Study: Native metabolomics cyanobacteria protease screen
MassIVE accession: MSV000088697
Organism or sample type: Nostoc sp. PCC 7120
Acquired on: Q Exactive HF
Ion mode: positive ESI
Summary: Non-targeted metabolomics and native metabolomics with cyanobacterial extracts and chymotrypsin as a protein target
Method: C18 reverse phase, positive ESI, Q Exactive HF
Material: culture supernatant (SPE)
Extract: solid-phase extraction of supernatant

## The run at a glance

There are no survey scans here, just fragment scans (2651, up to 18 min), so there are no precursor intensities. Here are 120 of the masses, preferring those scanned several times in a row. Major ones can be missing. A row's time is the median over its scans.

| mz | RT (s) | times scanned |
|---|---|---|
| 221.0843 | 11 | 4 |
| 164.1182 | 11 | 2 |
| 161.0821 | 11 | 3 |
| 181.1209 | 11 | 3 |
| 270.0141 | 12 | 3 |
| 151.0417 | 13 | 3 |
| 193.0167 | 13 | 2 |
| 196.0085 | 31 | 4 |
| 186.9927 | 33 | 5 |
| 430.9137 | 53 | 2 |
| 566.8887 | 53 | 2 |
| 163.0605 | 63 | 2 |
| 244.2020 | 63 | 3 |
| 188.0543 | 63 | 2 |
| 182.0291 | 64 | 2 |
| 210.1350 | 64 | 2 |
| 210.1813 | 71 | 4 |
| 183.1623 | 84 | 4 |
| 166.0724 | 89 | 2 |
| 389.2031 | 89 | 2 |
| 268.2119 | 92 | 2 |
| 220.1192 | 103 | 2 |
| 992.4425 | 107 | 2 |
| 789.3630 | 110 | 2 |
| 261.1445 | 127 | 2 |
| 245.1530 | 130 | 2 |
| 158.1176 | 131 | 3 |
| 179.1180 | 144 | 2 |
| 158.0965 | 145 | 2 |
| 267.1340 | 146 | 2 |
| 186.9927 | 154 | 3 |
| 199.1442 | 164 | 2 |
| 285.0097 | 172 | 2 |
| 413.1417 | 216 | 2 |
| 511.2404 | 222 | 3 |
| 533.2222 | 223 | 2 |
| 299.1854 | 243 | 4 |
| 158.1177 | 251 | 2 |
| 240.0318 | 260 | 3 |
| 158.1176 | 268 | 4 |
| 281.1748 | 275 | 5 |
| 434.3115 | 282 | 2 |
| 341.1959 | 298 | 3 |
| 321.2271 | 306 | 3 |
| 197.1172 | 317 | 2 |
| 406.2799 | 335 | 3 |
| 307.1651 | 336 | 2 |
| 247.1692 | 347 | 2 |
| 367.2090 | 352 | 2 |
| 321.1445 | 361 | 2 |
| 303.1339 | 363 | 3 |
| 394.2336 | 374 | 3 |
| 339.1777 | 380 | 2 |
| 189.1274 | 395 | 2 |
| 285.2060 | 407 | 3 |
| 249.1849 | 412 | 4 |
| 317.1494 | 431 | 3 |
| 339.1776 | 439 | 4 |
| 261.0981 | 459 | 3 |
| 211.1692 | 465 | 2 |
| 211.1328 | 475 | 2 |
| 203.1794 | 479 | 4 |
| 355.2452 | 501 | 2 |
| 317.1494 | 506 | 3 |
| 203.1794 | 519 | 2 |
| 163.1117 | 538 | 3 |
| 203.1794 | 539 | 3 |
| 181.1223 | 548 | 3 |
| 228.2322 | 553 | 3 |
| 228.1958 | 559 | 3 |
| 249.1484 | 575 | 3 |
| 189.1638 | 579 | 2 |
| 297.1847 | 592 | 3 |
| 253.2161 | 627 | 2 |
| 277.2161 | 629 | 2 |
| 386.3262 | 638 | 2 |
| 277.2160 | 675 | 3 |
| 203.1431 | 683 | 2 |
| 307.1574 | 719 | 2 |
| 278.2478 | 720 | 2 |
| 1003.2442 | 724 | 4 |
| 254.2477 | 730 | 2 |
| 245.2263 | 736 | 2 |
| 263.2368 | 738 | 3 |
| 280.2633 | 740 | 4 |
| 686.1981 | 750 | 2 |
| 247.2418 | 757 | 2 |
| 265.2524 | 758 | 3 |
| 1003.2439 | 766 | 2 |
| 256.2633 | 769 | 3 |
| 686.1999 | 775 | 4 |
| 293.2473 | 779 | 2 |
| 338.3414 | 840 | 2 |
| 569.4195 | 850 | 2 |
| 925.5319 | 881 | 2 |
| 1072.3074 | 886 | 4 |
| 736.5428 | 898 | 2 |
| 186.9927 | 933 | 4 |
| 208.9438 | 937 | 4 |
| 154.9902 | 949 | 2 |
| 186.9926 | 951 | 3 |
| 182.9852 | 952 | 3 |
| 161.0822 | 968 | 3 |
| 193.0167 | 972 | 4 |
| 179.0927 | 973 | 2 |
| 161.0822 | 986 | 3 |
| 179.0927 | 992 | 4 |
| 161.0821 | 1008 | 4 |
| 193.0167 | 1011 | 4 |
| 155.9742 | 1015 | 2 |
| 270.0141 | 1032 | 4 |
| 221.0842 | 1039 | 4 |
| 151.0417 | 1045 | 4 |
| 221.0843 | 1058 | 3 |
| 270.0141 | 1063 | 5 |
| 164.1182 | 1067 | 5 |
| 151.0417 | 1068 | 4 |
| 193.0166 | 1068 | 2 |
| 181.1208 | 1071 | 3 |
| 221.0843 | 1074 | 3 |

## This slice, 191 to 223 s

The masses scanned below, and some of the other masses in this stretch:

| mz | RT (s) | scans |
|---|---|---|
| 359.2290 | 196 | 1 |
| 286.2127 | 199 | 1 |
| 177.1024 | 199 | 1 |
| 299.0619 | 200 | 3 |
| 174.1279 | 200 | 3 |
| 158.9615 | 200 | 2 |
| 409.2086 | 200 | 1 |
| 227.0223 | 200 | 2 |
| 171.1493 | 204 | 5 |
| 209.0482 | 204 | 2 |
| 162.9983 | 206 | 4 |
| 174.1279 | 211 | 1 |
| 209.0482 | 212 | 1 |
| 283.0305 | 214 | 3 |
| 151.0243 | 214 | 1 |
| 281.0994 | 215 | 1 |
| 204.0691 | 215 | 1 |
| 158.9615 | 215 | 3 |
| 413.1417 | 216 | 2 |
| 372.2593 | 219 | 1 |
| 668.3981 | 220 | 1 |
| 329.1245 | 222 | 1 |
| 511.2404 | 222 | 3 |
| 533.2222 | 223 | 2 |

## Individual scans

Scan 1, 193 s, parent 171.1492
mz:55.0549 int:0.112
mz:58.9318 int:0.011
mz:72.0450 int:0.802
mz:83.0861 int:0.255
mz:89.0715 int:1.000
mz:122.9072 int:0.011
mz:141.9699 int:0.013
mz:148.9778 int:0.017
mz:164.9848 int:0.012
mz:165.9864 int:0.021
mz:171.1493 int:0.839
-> Fragments: 89.0715 C3H9N2O+, 72.0450 C3H6NO+. Ion C9H19N2O+, likely [M+H]+ of C9H18N2O; structure open. Estimated probability 0.91.
Structure candidates for C9H18N2O [M+H]+, most likely first:
3-Cyclohexyl-1,1-dimethylurea, CN(C)C(=O)NC1CCCCC1 (0.28)
none of these (0.72)

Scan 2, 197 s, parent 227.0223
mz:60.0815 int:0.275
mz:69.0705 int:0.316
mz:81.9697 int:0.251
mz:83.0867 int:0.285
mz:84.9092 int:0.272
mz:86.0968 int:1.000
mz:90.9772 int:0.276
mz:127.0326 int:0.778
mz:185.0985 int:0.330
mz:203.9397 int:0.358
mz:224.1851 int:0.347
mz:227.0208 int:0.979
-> Reads as inorganic or metal-containing ion. This scan alone may not settle the call. Estimated probability 0.78.

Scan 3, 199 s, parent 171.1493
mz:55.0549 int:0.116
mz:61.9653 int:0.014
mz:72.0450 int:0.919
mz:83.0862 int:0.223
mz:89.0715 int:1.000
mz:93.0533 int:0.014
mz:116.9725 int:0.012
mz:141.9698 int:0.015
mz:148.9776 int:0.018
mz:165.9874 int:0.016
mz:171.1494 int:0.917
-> Assigned ions: 89.0715 C3H9N2O+, 72.0450 C3H6NO+. Ion C9H19N2O+, likely [M+H]+ of C9H18N2O; structure open. Estimated probability 0.91.
Structure candidates for C9H18N2O [M+H]+, most likely first:
3-Cyclohexyl-1,1-dimethylurea, CN(C)C(=O)NC1CCCCC1 (0.28)
none of these (0.72)

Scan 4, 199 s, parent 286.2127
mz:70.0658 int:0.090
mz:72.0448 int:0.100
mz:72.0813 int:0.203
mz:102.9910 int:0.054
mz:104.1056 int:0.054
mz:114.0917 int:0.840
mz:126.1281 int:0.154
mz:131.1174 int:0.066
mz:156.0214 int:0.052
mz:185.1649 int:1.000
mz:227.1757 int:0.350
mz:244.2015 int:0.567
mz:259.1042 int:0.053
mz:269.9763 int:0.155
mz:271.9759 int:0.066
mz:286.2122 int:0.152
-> Fragments: 244.2015 C12H26N3O2+, 227.1757 C12H23N2O2+, 185.1649 C10H21N2O+, 126.1281 C8H16N+, 114.0917 C6H12NO+, 72.0813 C4H10N+. Ion C14H28N3O3+, likely [M+H]+ of C14H27N3O3; structure open. Estimated probability 0.98. Likely class: Carboxylic acids and derivatives.
Structure candidates for C14H27N3O3 [M+H]+, most likely first:
CC(=O)NCCCCN(CCCCNC(C)=O)C(C)=O (in silico) (0.11)
6-acetamido-N-(4-acetamidobutyl)hexanamide, CC(=O)NCCCCCC(=O)NCCCCNC(C)=O (0.06)
CC(=O)NCCCCNCCCCN(C(C)=O)C(C)=O (in silico) (0.05)
none of these (0.78)

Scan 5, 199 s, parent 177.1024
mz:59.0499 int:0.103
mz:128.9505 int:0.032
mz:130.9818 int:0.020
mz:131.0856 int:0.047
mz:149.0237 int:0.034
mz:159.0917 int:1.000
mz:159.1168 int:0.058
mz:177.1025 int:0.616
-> Peaks explained: 159.0917 C10H11N2+, 59.0499 C3H7O+. Ion formula C10H13N2O+; adduct and structure open. Estimated probability 0.99.
Structure candidates for C10H12N2O [M+H]+, most likely first:
3-(1H-benzimidazol-2-yl)propan-1-ol, OCCCc1nc2ccccc2[nH]1 (0.18)
none of these (0.82)

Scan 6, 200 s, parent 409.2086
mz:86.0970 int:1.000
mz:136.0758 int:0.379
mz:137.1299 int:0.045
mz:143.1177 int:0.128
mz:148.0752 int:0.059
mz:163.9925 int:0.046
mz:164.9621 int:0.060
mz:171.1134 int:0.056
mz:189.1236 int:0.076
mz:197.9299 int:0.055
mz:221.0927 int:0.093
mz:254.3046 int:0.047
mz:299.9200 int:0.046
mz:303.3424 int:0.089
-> Assigned product ions: 143.1177 C7H15N2O+, 136.0758 C8H10NO+, 86.0970 C5H12N+. Ion C19H29N4O6+, likely [M+H]+ of C19H28N4O6; structure open. Estimated probability 0.98. Likely class: Polypeptides.

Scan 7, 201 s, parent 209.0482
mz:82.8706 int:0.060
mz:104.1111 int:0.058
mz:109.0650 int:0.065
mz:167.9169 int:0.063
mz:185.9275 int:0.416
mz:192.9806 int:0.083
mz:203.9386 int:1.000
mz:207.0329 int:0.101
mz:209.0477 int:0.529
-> Reads as inorganic or metal-containing ion. Estimated probability 0.80.

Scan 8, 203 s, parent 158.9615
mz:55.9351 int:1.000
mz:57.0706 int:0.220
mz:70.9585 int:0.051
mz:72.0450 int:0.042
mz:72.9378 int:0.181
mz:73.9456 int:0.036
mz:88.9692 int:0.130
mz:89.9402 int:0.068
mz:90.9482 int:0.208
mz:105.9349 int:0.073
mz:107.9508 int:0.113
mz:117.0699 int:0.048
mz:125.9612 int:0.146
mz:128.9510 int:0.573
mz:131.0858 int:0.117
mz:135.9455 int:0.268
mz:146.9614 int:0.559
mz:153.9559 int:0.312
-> Reads as salt cluster ion. Estimated probability 0.80.

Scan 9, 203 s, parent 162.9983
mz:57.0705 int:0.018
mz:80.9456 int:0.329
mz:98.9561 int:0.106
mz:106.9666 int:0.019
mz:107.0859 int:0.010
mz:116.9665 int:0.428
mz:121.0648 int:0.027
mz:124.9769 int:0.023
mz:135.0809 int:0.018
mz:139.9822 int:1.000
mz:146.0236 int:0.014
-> Reads as inorganic or metal-containing ion. Estimated probability 0.80.

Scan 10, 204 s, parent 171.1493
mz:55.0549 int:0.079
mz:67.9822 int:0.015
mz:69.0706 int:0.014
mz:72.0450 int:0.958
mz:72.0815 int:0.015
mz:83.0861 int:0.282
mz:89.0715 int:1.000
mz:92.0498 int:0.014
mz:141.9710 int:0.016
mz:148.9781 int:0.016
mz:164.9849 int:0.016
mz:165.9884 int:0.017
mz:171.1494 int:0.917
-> Peaks explained: 89.0715 C3H9N2O+, 72.0450 C3H6NO+. Ion C9H19N2O+, likely [M+H]+ of C9H18N2O; structure open. Estimated probability 0.90.
Structure candidates for C9H18N2O [M+H]+, most likely first:
3-Cyclohexyl-1,1-dimethylurea, CN(C)C(=O)NC1CCCCC1 (0.28)
none of these (0.72)

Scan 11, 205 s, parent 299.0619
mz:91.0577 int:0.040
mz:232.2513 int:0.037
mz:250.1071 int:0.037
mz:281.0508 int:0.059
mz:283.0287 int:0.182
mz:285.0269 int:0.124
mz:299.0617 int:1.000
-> Reads as metal adduct ion. Estimated probability 0.52.

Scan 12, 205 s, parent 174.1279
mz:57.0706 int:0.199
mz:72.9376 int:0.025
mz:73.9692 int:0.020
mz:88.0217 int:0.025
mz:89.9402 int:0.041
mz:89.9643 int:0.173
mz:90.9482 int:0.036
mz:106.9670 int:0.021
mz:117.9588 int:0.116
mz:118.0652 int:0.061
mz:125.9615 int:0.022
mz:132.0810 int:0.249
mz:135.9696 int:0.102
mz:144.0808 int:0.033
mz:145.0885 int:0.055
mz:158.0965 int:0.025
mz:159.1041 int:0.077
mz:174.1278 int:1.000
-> Precursor loses C3H6 to 132.0810, C4H8 to 118.0652. Fragment formulas: 132.0810 C9H10N+, 57.0706 C4H9+. [M+H]+ of C12H15N; best candidate, uncertain: 2,2,4-Trimethyl-1,2-dihydroquinoline, CC1=CC(C)(C)Nc2ccccc21. Estimated probability 0.64.
Structure candidates for C12H15N [M+H]+, most likely first:
2,2,4-Trimethyl-1,2-dihydroquinoline, CC1=CC(C)(C)Nc2ccccc21 (0.64)
3-tert-butyl-1H-indole, CC(C)(C)c1c[nH]c2ccccc12 (0.06)
2-tert-butyl-3H-indole, CC(C)(C)C1=Nc2ccccc2C1 (0.04)
none of these (0.26)

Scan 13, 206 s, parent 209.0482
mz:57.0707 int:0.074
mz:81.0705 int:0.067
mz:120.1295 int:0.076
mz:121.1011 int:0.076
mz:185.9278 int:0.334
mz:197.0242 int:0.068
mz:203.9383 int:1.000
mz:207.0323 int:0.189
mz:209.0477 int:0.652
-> Reads as inorganic or metal-containing ion. Estimated probability 0.80.

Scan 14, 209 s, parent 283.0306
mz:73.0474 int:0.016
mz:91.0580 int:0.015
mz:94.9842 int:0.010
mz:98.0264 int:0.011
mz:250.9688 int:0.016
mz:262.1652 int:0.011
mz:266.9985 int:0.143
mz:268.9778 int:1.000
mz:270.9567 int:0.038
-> Reads as inorganic or metal-containing ion. Estimated probability 0.80.

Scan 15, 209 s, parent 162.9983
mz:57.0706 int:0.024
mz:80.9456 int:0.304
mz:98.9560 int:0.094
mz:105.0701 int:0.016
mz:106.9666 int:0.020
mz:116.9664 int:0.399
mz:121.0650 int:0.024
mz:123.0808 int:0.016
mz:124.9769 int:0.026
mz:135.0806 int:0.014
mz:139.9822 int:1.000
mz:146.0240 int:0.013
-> Reads as inorganic or metal-containing ion. Estimated probability 0.80.

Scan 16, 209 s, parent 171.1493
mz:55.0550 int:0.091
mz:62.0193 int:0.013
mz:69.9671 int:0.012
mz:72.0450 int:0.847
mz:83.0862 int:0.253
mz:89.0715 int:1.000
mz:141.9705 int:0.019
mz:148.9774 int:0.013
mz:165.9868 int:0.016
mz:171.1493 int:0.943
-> Ion C9H19N2O+, likely [M+H]+ of C9H18N2O; structure open. Estimated probability 0.91.
Structure candidates for C9H18N2O [M+H]+, most likely first:
3-Cyclohexyl-1,1-dimethylurea, CN(C)C(=O)NC1CCCCC1 (0.28)
none of these (0.72)

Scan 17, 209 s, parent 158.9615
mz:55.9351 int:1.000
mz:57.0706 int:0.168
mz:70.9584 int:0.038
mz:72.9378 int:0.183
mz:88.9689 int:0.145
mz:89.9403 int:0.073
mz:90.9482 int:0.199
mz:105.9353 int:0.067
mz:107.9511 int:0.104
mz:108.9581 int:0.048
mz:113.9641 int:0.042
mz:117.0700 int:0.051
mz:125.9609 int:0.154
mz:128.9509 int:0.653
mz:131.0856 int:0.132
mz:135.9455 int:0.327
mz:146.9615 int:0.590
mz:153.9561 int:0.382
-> Reads as salt cluster ion. Estimated probability 0.80.

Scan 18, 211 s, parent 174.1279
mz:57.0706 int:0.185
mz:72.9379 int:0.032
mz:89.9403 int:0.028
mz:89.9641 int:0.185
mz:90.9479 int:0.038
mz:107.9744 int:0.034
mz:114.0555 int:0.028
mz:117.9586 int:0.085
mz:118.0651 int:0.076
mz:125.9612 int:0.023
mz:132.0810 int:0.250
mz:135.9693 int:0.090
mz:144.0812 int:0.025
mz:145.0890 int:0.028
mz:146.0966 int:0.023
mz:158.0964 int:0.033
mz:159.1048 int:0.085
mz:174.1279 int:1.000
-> Precursor loses C3H6 to 132.0810, C4H8 to 118.0651. [M+H]+ of C12H15N; best candidate, uncertain: 2,2,4-Trimethyl-1,2-dihydroquinoline, CC1=CC(C)(C)Nc2ccccc21. Estimated probability 0.65.
Structure candidates for C12H15N [M+H]+, most likely first:
2,2,4-Trimethyl-1,2-dihydroquinoline, CC1=CC(C)(C)Nc2ccccc21 (0.65)
3-tert-butyl-1H-indole, CC(C)(C)c1c[nH]c2ccccc12 (0.06)
2-tert-butyl-3H-indole, CC(C)(C)C1=Nc2ccccc2C1 (0.04)
none of these (0.25)

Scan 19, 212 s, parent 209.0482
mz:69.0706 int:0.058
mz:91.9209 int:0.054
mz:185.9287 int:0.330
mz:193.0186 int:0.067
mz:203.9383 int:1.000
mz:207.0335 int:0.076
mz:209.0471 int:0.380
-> Reads as inorganic or metal-containing ion. Estimated probability 0.80.

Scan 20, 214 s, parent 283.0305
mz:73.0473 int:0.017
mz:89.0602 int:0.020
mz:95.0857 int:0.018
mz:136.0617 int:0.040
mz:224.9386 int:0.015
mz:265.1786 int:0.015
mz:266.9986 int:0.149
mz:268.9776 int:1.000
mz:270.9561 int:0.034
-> Reads as inorganic or metal-containing ion. Estimated probability 0.80.

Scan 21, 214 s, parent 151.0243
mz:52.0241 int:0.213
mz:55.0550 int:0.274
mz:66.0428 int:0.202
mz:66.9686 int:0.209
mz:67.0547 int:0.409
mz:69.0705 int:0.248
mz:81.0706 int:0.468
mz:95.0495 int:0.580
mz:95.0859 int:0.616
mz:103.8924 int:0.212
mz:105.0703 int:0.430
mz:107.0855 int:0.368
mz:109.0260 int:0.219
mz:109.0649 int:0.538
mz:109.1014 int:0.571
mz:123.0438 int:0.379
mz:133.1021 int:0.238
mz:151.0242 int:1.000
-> Best ion formula, uncertain: C4H7O6+. Possibly formed in the source. Much of the strong signal is not assigned to this ion.

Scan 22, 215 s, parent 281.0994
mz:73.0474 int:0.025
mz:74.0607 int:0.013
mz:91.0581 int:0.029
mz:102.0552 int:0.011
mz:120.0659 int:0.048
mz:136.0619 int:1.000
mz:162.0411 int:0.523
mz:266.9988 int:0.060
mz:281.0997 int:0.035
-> Peaks explained: 162.0411 C6H4N5O+, 136.0619 C5H6N5+. [M+H]+ of C10H12N6O4; best candidate, uncertain: 3-hydroxy-2-(7H-purin-6-ylcarbamoylamino)butanoic acid, CC(O)C(NC(=O)Nc1ncnc2nc[nH]c12)C(=O)O. Estimated probability 0.66.
Structure candidates for C10H12N6O4 [M+H]+, most likely first:
3-hydroxy-2-(7H-purin-6-ylcarbamoylamino)butanoic acid, CC(O)C(NC(=O)Nc1ncnc2nc[nH]c12)C(=O)O (0.66)
none of these (0.34)

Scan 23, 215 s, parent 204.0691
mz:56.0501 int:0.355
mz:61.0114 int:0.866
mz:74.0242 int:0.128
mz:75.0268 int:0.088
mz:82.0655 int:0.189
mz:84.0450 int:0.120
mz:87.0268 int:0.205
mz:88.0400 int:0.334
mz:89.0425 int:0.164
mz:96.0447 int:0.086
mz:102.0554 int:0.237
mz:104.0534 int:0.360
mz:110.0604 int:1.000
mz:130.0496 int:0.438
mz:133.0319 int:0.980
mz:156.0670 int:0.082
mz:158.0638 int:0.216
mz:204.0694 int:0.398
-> Precursor loses CH2O2 to 158.0638. Assigned product ions: 133.0319 C5H9O2S+, 130.0496 C5H8NO3+, 110.0604 C6H8NO+, 104.0534 C4H10NS+, 61.0114 C2H5S+, 56.0501 C3H6N+. Best ion formula, uncertain: C8H14NO3S+. Estimated probability 0.74. Likely class: Carboxylic acids and derivatives.

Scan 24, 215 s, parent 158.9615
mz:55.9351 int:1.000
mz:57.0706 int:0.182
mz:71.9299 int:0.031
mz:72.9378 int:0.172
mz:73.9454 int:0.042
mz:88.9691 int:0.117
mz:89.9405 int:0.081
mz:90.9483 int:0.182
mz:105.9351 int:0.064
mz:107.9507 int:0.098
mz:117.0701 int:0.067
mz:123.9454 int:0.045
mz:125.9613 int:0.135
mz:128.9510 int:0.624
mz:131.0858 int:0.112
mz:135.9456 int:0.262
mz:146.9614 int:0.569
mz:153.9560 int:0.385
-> Reads as salt cluster ion. Estimated probability 0.80.

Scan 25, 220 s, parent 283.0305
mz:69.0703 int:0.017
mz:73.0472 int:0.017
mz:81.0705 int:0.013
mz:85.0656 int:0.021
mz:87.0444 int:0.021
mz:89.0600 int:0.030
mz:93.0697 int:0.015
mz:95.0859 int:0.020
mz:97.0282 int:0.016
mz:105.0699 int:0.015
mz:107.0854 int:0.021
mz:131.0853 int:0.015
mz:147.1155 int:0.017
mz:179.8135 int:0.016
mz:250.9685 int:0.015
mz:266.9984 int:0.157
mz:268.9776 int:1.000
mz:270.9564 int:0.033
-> Reads as inorganic or metal-containing ion. Estimated probability 0.80.

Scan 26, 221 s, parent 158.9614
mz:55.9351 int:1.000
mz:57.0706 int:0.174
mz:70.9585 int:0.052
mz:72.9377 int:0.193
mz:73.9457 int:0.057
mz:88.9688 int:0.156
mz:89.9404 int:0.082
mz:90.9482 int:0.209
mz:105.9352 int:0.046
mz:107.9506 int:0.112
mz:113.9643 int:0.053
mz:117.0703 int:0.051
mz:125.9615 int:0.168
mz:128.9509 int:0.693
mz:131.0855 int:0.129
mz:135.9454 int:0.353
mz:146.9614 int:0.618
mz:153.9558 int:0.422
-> Reads as salt cluster ion. Estimated probability 0.80.

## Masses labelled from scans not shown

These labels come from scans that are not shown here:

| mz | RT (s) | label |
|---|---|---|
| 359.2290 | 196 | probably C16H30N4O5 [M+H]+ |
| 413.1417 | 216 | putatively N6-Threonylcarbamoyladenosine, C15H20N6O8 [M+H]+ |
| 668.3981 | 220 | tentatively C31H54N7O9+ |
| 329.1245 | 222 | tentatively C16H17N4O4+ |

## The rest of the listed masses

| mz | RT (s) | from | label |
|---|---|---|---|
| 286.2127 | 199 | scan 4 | probably C14H27N3O3 [M+H]+ |
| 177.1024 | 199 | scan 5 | C10H13N2O+ |
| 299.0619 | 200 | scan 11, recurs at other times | probably a metal adduct ion (perhaps background, or a peak's tail) |
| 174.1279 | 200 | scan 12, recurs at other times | tentatively 2,2,4-Trimethyl-1,2-dihydroquinoline, C12H15N [M+H]+, usually a lab contaminant (perhaps background, or a peak's tail) |
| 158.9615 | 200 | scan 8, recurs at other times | probably a salt cluster ion (perhaps background, or a peak's tail) |
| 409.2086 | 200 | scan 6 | probably C19H28N4O6 [M+H]+ |
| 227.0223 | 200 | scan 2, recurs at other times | probably an inorganic or metal-containing ion (perhaps background, or a peak's tail) |
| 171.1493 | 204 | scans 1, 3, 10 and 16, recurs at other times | probably C9H18N2O [M+H]+ (perhaps background, or a peak's tail) |
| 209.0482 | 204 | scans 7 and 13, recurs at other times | probably an inorganic or metal-containing ion (perhaps background, or a peak's tail) |
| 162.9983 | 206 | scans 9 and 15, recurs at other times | probably an inorganic or metal-containing ion (perhaps background, or a peak's tail) |
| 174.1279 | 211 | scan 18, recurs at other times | tentatively 2,2,4-Trimethyl-1,2-dihydroquinoline, C12H15N [M+H]+, usually a lab contaminant (perhaps background, or a peak's tail) |
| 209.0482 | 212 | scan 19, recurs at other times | probably an inorganic or metal-containing ion (perhaps background, or a peak's tail) |
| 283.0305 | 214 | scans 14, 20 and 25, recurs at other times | probably an inorganic or metal-containing ion (perhaps background, or a peak's tail) |
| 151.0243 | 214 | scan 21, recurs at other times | tentatively C4H7O6+ (the spectrum may be mixed) (perhaps background, or a peak's tail) |
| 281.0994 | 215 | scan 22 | tentatively 3-hydroxy-2-(7H-purin-6-ylcarbamoylamino)butanoic acid, C10H12N6O4 [M+H]+ |
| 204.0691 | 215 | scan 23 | tentatively C8H14NO3S+ |
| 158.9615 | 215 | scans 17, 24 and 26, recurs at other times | probably a salt cluster ion (perhaps background, or a peak's tail) |
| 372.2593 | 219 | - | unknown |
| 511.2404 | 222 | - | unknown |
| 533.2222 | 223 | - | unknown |